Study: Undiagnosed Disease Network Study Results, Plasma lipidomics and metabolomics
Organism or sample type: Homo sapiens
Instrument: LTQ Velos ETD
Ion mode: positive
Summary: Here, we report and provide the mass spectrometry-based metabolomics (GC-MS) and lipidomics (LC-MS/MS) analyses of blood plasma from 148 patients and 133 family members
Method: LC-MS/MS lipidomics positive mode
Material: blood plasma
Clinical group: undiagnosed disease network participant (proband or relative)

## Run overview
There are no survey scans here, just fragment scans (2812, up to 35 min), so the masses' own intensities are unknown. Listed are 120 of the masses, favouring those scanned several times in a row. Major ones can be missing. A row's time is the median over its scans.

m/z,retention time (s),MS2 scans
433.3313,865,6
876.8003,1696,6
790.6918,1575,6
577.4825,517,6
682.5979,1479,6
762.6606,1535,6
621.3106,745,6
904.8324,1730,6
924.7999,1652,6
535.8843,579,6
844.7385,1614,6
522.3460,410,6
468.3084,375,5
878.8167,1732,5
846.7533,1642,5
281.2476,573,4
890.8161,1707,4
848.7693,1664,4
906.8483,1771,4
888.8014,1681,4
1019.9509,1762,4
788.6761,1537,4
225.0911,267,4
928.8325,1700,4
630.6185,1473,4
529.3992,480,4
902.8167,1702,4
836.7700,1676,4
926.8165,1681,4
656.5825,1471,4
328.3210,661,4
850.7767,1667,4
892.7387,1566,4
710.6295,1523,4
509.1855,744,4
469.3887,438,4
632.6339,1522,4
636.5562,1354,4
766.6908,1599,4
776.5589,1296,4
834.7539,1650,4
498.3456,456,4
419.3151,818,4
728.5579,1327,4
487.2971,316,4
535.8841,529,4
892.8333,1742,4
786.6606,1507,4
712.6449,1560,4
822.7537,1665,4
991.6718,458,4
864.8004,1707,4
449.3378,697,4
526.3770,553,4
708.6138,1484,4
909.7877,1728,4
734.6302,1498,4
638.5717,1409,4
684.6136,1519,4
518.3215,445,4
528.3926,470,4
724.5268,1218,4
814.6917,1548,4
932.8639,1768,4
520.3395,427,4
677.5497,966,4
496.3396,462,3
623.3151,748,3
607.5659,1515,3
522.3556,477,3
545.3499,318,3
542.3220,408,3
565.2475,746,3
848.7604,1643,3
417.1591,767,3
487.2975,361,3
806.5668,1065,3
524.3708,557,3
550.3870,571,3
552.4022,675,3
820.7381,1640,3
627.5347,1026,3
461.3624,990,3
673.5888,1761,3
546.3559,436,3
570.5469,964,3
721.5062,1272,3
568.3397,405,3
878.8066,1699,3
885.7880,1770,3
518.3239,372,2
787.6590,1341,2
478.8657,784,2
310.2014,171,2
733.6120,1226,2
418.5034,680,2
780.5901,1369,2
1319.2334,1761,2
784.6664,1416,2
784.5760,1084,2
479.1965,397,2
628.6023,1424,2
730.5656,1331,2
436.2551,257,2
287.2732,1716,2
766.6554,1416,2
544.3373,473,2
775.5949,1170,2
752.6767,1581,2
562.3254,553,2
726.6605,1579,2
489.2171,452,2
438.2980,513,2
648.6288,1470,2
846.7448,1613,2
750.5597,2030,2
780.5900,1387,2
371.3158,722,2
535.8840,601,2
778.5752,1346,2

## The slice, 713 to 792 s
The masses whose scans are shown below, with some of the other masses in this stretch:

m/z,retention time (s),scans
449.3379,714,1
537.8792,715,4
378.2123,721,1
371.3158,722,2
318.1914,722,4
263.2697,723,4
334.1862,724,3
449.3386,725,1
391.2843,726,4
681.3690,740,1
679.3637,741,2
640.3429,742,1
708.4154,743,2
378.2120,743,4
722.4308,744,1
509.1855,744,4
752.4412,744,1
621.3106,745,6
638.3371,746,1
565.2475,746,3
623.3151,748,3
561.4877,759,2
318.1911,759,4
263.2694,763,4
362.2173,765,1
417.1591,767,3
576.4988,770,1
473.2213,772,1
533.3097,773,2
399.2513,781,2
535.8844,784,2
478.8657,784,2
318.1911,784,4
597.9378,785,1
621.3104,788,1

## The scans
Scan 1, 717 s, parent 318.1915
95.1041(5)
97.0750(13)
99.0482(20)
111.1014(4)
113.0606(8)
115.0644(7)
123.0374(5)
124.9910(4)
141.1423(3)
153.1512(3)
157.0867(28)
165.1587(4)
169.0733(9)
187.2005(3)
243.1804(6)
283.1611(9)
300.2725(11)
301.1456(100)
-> Composition C15H28NO6+; not identified further. This scan alone may not settle the call. Much of the strong signal is not assigned to this ion.

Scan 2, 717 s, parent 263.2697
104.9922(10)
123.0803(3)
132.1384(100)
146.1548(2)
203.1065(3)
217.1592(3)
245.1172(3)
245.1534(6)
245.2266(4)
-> Best ion formula, uncertain: C14H35N2O2+.
Annotated peaks:
  m/z 132.1384 C7H18NO+

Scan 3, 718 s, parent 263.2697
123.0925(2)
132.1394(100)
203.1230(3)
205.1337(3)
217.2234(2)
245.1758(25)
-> Best ion formula, uncertain: C14H35N2O2+. This scan alone may not settle the call.
Annotated peaks:
  m/z 132.1394 C7H18NO+

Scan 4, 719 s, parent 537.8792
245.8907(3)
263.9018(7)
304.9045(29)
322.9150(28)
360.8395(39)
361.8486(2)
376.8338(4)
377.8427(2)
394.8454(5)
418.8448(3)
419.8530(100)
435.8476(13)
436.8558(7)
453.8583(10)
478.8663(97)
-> Likely inorganic or metal-containing ion.

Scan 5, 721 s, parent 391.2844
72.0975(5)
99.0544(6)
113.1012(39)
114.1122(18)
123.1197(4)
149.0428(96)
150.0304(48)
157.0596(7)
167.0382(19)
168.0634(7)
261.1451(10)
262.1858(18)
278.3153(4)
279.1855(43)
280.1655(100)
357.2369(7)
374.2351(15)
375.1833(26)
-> Best ion formula, uncertain: C24H39O4+. Much of the strong signal is not assigned to this ion.

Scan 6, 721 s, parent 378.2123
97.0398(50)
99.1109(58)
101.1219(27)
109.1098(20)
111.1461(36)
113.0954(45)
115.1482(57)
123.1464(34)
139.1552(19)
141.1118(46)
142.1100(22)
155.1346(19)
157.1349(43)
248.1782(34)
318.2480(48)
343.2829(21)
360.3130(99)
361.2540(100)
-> Fragments with one fitting formula: 115.1482 C8H19+, 97.0398 C4H5N2O+.

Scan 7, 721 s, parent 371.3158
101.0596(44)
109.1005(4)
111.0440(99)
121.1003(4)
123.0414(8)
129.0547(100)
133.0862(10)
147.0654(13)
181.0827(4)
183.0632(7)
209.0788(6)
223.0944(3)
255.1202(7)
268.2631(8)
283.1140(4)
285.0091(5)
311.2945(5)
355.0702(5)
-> Tentatively Di(2-ethylhexyl) adipate, CCCCC(CC)COC(=O)CCCCC(=O)OCC(CC)CCCC (C22H42O4, [M+H]+). Likely class: Fatty Acyls.
Structure candidates for C22H42O4 [M+H]+, most likely first:
  Di(2-ethylhexyl) adipate, CCCCC(CC)COC(=O)CCCCC(=O)OCC(CC)CCCC: 0.67
  Dioctyl adipate, CCCCCCCCOC(=O)CCCCC(=O)OCCCCCCCC: 0.11
  something else: 0.22
Annotated peaks:
  m/z 311.2945 C20H39O2+ (C2H4O2 lost)
  m/z 147.0654 C6H11O4+
  m/z 129.0547 C6H9O3+
  m/z 111.0440 C6H7O2+
  m/z 101.0596 C5H9O2+

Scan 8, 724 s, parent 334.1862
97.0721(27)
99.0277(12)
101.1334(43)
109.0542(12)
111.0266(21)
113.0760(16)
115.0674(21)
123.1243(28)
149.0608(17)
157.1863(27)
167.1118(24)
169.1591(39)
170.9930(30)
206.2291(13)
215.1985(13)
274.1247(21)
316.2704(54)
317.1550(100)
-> Composition C15H28NO7+; not identified further. This scan alone may not settle the call.

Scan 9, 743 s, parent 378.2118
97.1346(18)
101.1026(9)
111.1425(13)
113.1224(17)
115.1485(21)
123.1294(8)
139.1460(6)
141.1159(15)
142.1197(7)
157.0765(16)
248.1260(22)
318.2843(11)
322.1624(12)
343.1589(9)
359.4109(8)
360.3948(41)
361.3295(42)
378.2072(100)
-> Fragments with one fitting formula: 157.0765 C10H9N2+, 115.1485 C8H19+.

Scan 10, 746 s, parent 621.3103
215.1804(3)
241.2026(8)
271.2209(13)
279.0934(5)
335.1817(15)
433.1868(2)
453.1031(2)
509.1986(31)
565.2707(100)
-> Composition C33H51O7P2+; not identified further. This scan alone may not settle the call. Much of the strong signal is not assigned to this ion.

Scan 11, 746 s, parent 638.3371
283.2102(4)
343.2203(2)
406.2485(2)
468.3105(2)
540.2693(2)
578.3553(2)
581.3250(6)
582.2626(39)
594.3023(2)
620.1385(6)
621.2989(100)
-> Best ion formula, uncertain: C33H54NO7P2+. Another ion of the same compound would help confirm this.

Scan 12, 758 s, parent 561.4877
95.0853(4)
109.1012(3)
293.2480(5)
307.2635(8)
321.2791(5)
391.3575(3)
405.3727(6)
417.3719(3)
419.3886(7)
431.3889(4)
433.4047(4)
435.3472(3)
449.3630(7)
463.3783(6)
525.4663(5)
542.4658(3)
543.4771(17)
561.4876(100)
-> Composition C36H65O4+; not identified further. Likely class: Fatty Acyls.
Annotated peaks:
  m/z 561.4876 precursor
  m/z 543.4771 C36H63O3+ (H2O lost)
  m/z 525.4663 C36H61O2+ (2 H2O lost)
  m/z 463.3783 C29H51O4+ (C7H14 lost)
  m/z 449.3630 C28H49O4+
  m/z 435.3472 C27H47O4+
  m/z 433.4047 C29H53O2+
  m/z 431.3889 C29H51O2+
  m/z 419.3886 C28H51O2+
  m/z 417.3719 C28H49O2+
  m/z 405.3727 C27H49O2+
  m/z 391.3575 C26H47O2+
  m/z 321.2791 C21H37O2+
  m/z 307.2635 C20H35O2+
  m/z 293.2480 C19H33O2+
  m/z 109.1012 C8H13+
  m/z 95.0853 C7H11+

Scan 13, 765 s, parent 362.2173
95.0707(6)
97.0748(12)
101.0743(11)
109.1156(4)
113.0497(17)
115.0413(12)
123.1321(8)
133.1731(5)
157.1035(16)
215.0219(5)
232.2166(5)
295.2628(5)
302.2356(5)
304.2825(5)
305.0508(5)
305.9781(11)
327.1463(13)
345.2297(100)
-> Composition C17H32NO7+; not identified further. This scan alone may not settle the call.

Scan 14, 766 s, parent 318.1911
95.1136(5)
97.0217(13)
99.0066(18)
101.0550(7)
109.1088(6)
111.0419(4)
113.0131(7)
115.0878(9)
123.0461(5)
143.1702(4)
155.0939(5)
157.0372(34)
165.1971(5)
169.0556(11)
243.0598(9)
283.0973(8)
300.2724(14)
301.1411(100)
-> Composition C15H28NO6+; not identified further. This scan alone may not settle the call. Much of the strong signal is not assigned to this ion.

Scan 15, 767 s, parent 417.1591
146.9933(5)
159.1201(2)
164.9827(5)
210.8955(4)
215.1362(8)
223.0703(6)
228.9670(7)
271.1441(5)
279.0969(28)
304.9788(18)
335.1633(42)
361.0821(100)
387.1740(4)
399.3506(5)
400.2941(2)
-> Best ion formula, uncertain: C19H31O6P2+. This scan alone may not settle the call.

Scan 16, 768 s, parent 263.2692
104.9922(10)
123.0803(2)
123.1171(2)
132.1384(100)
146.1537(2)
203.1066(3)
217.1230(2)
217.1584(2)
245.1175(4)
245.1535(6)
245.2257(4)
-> Best ion formula, uncertain: C14H35N2O2+.
Annotated peaks:
  m/z 132.1384 C7H18NO+

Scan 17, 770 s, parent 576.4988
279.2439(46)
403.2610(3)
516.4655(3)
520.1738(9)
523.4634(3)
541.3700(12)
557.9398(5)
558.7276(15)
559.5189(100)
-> Best ion formula, uncertain: C36H66NO4+. This scan alone may not settle the call. Much of the strong signal is not assigned to this ion.

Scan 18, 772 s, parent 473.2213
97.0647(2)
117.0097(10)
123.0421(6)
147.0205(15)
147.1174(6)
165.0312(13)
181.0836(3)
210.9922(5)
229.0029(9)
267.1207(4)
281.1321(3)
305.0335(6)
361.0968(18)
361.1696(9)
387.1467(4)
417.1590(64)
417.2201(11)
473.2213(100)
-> Neutral losses: C4H8 to 417.1590. Fragments with one fitting formula: 147.1174 C11H15+.

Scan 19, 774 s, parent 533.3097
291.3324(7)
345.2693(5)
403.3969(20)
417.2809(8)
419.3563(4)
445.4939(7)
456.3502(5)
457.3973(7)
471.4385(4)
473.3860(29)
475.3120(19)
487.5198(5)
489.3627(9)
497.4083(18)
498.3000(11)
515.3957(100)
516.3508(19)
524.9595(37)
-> Best ion formula, uncertain: C30H45O8+. This scan alone may not settle the call.

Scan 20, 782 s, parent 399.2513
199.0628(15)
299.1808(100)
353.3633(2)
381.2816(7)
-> Composition C18H40O7P+; not identified further. This scan alone may not settle the call. Much of the strong signal is not assigned to this ion.

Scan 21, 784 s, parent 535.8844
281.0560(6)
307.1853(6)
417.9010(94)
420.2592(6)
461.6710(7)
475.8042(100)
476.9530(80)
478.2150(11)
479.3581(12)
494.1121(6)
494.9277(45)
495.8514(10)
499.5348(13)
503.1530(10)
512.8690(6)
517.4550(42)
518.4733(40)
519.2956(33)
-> Likely inorganic or metal-containing ion. This scan alone may not settle the call.

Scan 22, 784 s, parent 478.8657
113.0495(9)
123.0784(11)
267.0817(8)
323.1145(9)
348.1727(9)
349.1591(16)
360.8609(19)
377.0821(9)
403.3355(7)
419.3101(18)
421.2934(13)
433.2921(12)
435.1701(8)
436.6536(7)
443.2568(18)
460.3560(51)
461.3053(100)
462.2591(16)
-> Likely inorganic or metal-containing ion. This scan alone may not settle the call.

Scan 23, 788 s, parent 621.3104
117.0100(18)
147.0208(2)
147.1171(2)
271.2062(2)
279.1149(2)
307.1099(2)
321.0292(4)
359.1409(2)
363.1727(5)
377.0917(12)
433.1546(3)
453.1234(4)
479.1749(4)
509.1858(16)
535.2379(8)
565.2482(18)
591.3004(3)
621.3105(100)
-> Ion C33H51O7P2+, likely [M+H]+ of C33H50O7P2; structure open. This scan alone may not settle the call.
Structure candidates for C33H50O7P2 [M+H]+, most likely first:
  CC(C)(C)c1ccc(OP2OCC3(CO2)COP(=O)(Oc2ccc(C(C)(C)C)cc2C(C)(C)C)OC3)c(C(C)(C)C)c1: 0.29
  CC(C)(C)c1ccc(OP2(=O)OCC3(CO2)COP(=O)(c2ccc(C(C)(C)C)cc2C(C)(C)C)OC3)c(C(C)(C)C)c1 (in silico): 0.03
  something else: 0.68
Annotated peaks:
  m/z 621.3105 precursor
  m/z 591.3004 C32H49O6P2+ (CH2O lost)
  m/z 565.2482 C29H43O7P2+ (C4H8 lost)
  m/z 535.2379 C28H41O6P2+ (C5H10O lost)
  m/z 509.1858 C25H35O7P2+
  m/z 479.1749 C24H33O6P2+
  m/z 453.1234 C21H27O7P2+
  m/z 433.1546 C19H31O7P2+
  m/z 377.0917 C15H23O7P2+
  m/z 363.1727 C20H28O4P+
  m/z 359.1409 C20H24O4P+
  m/z 321.0292 C11H15O7P2+
  m/z 307.1099 C16H20O4P+
  m/z 279.1149 C15H20O3P+
  m/z 271.2062 C19H27O+
  m/z 147.1171 C11H15+
  m/z 147.0208 C5H8O3P+

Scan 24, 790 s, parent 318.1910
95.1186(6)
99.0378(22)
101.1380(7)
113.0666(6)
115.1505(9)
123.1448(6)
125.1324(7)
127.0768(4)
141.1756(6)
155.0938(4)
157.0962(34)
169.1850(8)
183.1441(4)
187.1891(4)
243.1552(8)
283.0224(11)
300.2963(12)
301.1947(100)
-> Composition C15H28NO6+; not identified further. This scan alone may not settle the call. Much of the strong signal is not assigned to this ion.

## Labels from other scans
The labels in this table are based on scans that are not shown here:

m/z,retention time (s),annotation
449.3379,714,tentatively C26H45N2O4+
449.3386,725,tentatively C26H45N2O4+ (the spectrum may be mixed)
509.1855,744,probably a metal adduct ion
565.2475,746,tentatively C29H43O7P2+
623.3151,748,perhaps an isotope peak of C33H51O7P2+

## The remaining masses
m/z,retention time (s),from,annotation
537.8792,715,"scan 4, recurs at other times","probably an inorganic or metal-containing ion (perhaps background, or a peak's tail)"
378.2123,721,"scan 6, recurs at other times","unlabelled (perhaps background, or a peak's tail)"
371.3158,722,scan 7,"tentatively Di(2-ethylhexyl) adipate, C22H42O4 [M+H]+, usually a lab contaminant"
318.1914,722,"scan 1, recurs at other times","probably C15H28NO6+ (the spectrum may be mixed) (perhaps background, or a peak's tail)"
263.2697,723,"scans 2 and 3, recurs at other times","tentatively C14H35N2O2+ (perhaps background, or a peak's tail)"
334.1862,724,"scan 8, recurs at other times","probably C15H28NO7+ (perhaps background, or a peak's tail)"
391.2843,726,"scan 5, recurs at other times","tentatively C24H39O4+ (the spectrum may be mixed) (perhaps background, or a peak's tail)"
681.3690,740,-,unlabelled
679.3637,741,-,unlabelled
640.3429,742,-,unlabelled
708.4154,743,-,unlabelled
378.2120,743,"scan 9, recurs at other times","unlabelled (perhaps background, or a peak's tail)"
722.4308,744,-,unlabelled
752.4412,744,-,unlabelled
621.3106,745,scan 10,probably C33H51O7P2+ (the spectrum may be mixed)
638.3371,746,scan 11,tentatively C33H54NO7P2+
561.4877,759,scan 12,C36H65O4+
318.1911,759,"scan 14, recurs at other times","probably C15H28NO6+ (the spectrum may be mixed) (perhaps background, or a peak's tail)"
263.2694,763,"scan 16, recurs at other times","tentatively C14H35N2O2+ (perhaps background, or a peak's tail)"
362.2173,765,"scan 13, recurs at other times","probably C17H32NO7+ (perhaps background, or a peak's tail)"
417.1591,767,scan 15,tentatively C19H31O6P2+
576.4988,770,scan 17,tentatively C36H66NO4+ (the spectrum may be mixed)
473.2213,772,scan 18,unlabelled
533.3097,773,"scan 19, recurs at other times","tentatively C30H45O8+ (perhaps background, or a peak's tail)"
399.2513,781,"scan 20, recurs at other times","probably C18H40O7P+ (the spectrum may be mixed) (perhaps background, or a peak's tail)"
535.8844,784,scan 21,probably an inorganic or metal-containing ion
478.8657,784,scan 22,probably an inorganic or metal-containing ion
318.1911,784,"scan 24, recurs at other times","probably C15H28NO6+ (the spectrum may be mixed) (perhaps background, or a peak's tail)"
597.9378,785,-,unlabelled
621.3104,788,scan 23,probably C33H50O7P2 [M+H]+